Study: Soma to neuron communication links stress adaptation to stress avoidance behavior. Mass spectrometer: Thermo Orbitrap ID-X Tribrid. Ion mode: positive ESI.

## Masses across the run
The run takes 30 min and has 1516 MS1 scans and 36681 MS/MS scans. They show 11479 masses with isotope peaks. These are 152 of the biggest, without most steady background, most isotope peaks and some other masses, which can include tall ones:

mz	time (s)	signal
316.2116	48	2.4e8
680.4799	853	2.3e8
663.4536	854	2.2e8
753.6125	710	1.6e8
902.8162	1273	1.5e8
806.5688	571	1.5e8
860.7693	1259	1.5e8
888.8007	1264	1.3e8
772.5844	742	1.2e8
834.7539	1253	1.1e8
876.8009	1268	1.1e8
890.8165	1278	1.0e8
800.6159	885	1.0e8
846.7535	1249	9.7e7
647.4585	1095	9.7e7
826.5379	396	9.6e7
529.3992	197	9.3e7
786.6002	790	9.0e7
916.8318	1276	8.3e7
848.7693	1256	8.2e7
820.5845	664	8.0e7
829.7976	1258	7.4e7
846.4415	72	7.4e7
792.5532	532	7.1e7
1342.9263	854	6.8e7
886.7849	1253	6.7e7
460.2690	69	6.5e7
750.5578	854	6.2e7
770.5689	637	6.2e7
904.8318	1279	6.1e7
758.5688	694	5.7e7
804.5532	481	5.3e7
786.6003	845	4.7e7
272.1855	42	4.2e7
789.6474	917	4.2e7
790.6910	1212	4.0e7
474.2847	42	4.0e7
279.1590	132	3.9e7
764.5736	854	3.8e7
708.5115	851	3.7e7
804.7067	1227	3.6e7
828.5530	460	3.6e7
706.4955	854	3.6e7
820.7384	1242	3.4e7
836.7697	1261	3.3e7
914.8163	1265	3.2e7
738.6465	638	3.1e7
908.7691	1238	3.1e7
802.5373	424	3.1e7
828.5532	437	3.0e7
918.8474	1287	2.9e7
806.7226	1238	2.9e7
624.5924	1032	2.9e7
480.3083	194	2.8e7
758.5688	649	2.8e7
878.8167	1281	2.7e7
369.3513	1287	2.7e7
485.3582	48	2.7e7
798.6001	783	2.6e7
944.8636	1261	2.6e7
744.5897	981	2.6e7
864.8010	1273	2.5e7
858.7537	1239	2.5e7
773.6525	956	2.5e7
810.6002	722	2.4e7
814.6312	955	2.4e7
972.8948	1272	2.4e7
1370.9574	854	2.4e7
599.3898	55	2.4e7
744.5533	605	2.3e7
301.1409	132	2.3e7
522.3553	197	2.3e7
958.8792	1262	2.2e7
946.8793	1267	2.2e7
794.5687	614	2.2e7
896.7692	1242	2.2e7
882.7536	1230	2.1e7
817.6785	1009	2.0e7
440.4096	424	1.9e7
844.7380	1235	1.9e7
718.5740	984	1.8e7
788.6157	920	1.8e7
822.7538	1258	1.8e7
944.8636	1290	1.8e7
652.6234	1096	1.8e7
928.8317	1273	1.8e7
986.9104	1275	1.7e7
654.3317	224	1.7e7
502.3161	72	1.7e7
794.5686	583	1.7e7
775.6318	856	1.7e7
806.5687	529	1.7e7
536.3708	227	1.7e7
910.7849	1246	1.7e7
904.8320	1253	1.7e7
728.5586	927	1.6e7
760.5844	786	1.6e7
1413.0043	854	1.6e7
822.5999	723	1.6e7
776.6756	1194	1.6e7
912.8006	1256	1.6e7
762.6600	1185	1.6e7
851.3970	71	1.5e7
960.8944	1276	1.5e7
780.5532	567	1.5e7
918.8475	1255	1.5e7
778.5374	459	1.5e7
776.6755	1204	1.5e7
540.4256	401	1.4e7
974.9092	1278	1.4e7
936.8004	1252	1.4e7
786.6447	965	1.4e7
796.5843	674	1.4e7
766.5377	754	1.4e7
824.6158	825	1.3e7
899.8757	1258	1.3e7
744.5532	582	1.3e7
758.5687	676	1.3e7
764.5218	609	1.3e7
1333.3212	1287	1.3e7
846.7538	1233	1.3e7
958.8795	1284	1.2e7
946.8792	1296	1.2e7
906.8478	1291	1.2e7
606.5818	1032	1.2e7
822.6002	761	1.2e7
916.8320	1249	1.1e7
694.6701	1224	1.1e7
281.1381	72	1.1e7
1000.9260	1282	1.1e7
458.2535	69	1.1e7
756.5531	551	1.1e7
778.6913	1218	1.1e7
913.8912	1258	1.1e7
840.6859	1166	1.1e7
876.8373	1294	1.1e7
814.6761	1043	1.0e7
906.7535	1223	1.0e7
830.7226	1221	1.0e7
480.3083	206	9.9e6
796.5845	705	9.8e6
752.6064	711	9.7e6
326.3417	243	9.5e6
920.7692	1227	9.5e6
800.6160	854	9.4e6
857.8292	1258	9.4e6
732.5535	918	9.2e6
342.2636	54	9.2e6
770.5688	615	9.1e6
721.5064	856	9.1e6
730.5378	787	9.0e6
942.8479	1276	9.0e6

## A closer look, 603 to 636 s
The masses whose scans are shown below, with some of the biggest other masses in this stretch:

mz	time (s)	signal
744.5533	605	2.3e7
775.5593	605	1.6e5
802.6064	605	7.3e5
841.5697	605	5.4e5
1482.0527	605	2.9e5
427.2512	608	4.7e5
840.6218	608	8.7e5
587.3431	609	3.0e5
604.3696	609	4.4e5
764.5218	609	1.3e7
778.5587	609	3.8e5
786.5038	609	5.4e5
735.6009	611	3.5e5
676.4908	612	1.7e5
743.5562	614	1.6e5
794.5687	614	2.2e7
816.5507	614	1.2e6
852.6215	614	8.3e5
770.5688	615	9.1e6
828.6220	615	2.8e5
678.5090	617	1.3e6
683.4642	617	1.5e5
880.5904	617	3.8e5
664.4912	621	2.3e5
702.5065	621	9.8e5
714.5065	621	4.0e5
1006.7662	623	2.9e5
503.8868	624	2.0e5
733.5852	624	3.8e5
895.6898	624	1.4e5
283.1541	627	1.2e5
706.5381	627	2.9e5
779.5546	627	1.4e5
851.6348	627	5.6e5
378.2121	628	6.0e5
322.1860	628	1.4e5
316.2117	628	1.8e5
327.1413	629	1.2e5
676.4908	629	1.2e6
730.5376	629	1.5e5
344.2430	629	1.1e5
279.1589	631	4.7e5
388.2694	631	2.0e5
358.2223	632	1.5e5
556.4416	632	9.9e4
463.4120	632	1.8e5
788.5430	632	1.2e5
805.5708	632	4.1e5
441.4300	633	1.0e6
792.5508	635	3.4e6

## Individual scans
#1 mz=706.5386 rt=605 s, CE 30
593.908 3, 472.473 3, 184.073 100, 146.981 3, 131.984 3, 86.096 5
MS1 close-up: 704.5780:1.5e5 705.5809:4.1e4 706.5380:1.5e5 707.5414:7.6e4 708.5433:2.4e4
Lipid PC 30:0 (C38H76NO8P, [M+H]+); chains and positions are not fixed.
Fragment ions: 184.073 = C5H15NO4P+; 86.096 = C5H12N+

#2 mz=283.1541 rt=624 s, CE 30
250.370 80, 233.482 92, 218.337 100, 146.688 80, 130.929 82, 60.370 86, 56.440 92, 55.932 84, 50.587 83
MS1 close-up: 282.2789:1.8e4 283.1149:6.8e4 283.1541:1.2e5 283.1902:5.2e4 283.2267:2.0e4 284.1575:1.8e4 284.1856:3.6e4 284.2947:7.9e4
Best ion formula, uncertain: C15H23O5+. Another ion of the same compound would help confirm this. Much of the strong signal is not assigned to this ion. The spectrum may be mixed.

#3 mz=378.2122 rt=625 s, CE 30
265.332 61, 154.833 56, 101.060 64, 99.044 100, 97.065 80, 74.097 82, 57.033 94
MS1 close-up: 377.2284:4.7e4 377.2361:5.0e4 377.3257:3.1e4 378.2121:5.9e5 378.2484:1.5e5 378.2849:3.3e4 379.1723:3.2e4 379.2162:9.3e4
Composition C17H32NO8+; not identified further. This scan alone may not settle the call.
Fragment ions: 101.060 = C5H9O2+; 99.044 = C5H7O2+; 97.065 = C6H9O+; 57.033 = C3H5O+

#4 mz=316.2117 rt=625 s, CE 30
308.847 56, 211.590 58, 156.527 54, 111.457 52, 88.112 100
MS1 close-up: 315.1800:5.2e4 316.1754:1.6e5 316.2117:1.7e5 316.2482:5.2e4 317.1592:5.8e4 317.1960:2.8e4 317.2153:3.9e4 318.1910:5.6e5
Best ion formula, uncertain: C16H30NO5+. This scan alone may not settle the call. Much of the strong signal is not assigned to this ion. The spectrum may be mixed.

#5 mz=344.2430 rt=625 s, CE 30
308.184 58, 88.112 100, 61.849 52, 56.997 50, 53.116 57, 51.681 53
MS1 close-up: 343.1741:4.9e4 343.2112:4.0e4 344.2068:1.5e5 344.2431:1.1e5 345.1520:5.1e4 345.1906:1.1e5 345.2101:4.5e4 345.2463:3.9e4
Best ion formula, uncertain: C18H34NO5+. Much of the strong signal is not assigned to this ion. The spectrum may be mixed.

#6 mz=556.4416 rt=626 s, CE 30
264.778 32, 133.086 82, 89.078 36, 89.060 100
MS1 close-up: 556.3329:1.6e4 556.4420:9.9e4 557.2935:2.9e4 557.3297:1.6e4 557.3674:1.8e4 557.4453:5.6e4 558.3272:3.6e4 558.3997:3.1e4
C28H62NO9+; most likely C28H58O9 as [M+NH4]+. No structure assigned. Class: Organooxygen compounds.
Fragment ions: 133.086 = C6H13O3+; 89.060 = C4H9O2+
Chance of each structure for C28H58O9 [M+NH4]+: Octaethylene glycol monododecyl ether, CCCCCCCCCCCCOCCOCCOCCOCCOCCOCCOCCOCCO 0.30; CCCCCCOCCOCCOCCOCCOCCOCCOCCOCCOCCCCCC 0.06; CCCCCCCOCCOCCOCCOCCOCCOCCOCCOCCOCCCCC 0.05; not listed 0.59

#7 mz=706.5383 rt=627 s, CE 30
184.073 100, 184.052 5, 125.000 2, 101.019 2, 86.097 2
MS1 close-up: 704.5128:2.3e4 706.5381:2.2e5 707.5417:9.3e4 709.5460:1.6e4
phosphatidylcholine; PC 30:0; C38H76NO8P; [M+H]+.
Fragment ions: 184.073 = C5H15NO4P+

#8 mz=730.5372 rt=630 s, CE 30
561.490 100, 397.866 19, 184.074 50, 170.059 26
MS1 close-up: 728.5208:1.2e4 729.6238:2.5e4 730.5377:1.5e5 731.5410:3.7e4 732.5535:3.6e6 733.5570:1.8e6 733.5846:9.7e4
C40H77NO8P+; most likely C40H76NO8P as [M+H]+. No structure assigned. Class: Glycerophospholipids.
Fragment ions: 561.490 = C39H63NO+•; 184.074 = C5H15NO4P+; 170.059 = C11H8NO+
Chance of each structure for C40H76NO8P [M+H]+: PE-NMe2(18:2(9Z,12Z)/15:0), CCCCCC=CCC=CCCCCCCCC(=O)OCC(COP(=O)(O)OCCN(C)C)OC(=O)CCCCCCCCCCCCCC 0.20; PE-NMe2(15:0/18:2(9Z,12Z)), CCCCCC=CCC=CCCCCCCCC(=O)OC(COC(=O)CCCCCCCCCCCCCC)COP(=O)(O)OCCN(C)C 0.15; not listed 0.65

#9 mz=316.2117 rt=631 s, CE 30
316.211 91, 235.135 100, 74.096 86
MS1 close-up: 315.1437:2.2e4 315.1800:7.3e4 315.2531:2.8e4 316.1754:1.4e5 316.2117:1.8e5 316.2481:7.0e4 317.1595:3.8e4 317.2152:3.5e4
Best ion formula, uncertain: C16H30NO5+. This scan alone may not settle the call. The spectrum may be mixed.

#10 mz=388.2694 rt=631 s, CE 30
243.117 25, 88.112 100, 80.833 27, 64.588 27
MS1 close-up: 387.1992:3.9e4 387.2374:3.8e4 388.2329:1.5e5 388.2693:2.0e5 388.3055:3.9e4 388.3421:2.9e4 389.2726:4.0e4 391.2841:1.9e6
Best ion formula, uncertain: C20H38NO6+. Another ion of the same compound would help confirm this. The spectrum may be mixed.
Fragment ions: 88.112 = C5H14N+

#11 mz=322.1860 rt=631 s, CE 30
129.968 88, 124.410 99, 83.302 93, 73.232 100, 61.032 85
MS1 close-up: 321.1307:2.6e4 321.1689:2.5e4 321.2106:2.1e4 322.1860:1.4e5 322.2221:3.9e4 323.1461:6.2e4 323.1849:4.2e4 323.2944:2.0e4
Composition C14H28NO7+; not identified further. This scan alone may not settle the call. Much of the strong signal is not assigned to this ion.

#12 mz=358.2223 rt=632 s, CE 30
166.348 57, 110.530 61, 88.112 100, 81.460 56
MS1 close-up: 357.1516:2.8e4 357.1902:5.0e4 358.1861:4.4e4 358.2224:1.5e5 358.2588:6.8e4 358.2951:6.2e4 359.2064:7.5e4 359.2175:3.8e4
Best ion formula, uncertain: C18H32NO6+. Another ion of the same compound would help confirm this. Much of the strong signal is not assigned to this ion. The spectrum may be mixed.

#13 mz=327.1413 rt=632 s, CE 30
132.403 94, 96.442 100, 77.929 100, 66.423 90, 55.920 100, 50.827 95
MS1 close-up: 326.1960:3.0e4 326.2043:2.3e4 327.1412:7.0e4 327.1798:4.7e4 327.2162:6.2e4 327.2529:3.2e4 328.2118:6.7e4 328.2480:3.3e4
Best ion formula, uncertain: C14H24NaO7+. Another ion of the same compound would help confirm this. Much of the strong signal is not assigned to this ion. The spectrum may be mixed.

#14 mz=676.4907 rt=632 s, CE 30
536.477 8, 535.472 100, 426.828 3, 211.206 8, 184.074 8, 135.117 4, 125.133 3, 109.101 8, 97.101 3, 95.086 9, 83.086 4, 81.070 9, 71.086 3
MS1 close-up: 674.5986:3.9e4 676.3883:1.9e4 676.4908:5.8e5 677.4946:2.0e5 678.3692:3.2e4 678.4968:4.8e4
Composition C36H71NO8P+; not identified further.
Fragment ions: 535.472 = C34H63O4+ loss of C2H8NO4P; 211.206 = C14H27O+; 184.074 = C5H15NO4P+; 135.117 = C10H15+; 109.101 = C8H13+; 95.086 = C7H11+; 83.086 = C6H11+; 81.070 = C6H9+

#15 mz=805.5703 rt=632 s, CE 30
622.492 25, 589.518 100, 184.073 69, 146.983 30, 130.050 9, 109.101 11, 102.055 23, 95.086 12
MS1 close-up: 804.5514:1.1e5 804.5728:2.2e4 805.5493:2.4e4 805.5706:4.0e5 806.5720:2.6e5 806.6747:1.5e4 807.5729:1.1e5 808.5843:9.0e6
Best ion formula, uncertain: C42H82N2O10P+. Another ion of the same compound would help confirm this.
Fragment ions: 589.518 = C38H69O4+; 184.073 = C5H15NO4P+; 130.050 = C5H8NO3+; 109.101 = C8H13+; 102.055 = C4H8NO2+; 95.086 = C7H11+

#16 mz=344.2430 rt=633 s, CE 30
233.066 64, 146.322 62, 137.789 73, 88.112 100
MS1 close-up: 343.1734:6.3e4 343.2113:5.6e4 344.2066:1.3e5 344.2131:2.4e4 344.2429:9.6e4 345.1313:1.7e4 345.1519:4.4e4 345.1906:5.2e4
Best ion formula, uncertain: C18H34NO5+. This scan alone may not settle the call. Much of the strong signal is not assigned to this ion. The spectrum may be mixed.

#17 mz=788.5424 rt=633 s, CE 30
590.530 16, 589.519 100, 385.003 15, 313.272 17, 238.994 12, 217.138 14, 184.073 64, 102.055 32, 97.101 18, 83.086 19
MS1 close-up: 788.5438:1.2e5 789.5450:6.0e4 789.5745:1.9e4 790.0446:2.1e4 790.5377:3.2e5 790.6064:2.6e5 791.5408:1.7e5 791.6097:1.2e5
Best ion formula, uncertain: C42H79NO10P+.
Fragment ions: 590.530 = C41H68NO+; 589.519 = C38H69O4+ loss of C4H10NO6P; 313.272 = C19H37O3+; 238.994 = C6H8O8P+; 184.073 = C5H15NO4P+; 102.055 = C4H8NO2+; 97.101 = C7H13+; 83.086 = C6H11+

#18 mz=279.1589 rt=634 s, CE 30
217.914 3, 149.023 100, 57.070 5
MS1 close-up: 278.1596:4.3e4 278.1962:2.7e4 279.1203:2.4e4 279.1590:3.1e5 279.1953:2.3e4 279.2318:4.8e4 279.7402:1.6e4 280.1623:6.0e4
[M+H]+ of C16H22O4; a weak lead is Dibutyl phthalate, CCCCOC(=O)c1ccccc1C(=O)OCCCC or something close to it.
Fragment ions: 149.023 = C8H5O3+ loss of C8H18O; 57.070 = C4H9+
Chance of each structure for C16H22O4 [M+H]+: Dibutyl phthalate, CCCCOC(=O)c1ccccc1C(=O)OCCCC 0.32; Diisobutyl phthalate, CC(C)COC(=O)c1ccccc1C(=O)OCC(C)C 0.10; Octyl hydrogen phthalate, CCCCCCCCOC(=O)c1ccccc1C(=O)O 0.07; not listed 0.51

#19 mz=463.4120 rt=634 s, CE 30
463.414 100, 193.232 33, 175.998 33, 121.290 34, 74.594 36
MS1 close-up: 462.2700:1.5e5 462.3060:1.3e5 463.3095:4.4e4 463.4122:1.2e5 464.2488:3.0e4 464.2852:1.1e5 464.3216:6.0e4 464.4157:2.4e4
Composition C28H56NaO3+; not identified further. Another ion of the same compound would help confirm this. Much of the strong signal is not assigned to this ion.

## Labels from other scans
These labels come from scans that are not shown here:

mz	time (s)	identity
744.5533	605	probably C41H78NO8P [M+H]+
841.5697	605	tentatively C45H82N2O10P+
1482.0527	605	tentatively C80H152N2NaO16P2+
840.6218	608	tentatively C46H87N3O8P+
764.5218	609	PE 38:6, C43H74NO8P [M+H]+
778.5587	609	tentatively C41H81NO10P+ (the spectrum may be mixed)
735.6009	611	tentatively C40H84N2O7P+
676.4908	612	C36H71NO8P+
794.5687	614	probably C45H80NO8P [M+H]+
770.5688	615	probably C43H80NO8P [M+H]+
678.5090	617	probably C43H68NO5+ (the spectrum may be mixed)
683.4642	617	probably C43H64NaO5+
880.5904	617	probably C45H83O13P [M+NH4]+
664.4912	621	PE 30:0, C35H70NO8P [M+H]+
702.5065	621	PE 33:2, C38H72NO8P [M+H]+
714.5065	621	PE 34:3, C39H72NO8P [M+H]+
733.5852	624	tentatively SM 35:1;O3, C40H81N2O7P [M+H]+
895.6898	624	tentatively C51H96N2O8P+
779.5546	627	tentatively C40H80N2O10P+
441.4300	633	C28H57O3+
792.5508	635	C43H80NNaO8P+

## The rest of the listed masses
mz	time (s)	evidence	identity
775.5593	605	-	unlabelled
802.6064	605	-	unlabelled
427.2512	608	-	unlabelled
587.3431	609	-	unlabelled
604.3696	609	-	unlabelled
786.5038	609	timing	probably [M+Na]+ of the molecule that gives 764.5218 (PE 38:6)
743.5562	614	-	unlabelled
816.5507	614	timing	probably [M+Na]+ of the molecule that gives 794.5687 (C45H80NO8P)
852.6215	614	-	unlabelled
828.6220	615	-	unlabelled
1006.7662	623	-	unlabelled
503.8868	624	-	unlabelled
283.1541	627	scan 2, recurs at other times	tentatively C15H23O5+ (the spectrum may be mixed) (perhaps background, or a peak's tail)
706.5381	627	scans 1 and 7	PC 30:0, C38H76NO8P [M+H]+
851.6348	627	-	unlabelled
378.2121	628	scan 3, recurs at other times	probably C17H32NO8+ (perhaps background, or a peak's tail)
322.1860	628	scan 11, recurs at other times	probably C14H28NO7+ (the spectrum may be mixed) (perhaps background, or a peak's tail)
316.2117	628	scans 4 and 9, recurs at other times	tentatively C16H30NO5+ (the spectrum may be mixed) (perhaps background, or a peak's tail)
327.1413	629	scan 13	tentatively C14H24NaO7+ (the spectrum may be mixed)
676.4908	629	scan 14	C36H71NO8P+
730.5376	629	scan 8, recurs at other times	probably C40H76NO8P [M+H]+ (perhaps background, or a peak's tail)
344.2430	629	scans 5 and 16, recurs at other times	tentatively C18H34NO5+ (the spectrum may be mixed) (perhaps background, or a peak's tail)
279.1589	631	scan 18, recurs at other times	tentatively Dibutyl phthalate or an isomer, C16H22O4 [M+H]+, usually a lab contaminant (perhaps background, or a peak's tail)
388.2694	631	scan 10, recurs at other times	tentatively C20H38NO6+ (the spectrum may be mixed) (perhaps background, or a peak's tail)
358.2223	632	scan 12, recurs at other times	tentatively C18H32NO6+ (the spectrum may be mixed) (perhaps background, or a peak's tail)
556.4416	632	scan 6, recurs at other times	probably C28H58O9 [M+NH4]+ (perhaps background, or a peak's tail)
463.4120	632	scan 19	probably C28H56NaO3+ (the spectrum may be mixed)
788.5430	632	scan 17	tentatively C42H79NO10P+
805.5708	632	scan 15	tentatively C42H82N2O10P+

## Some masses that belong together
- At 609 s, 2 masses probably come from one molecule, PE 38:6 (C43H74NO8P): 764.5218 [M+H]+ and 786.5038 [M+Na]+.
- At 614 s, 2 masses probably come from one molecule, C45H80NO8P: 794.5687 [M+H]+ and 816.5507 [M+Na]+.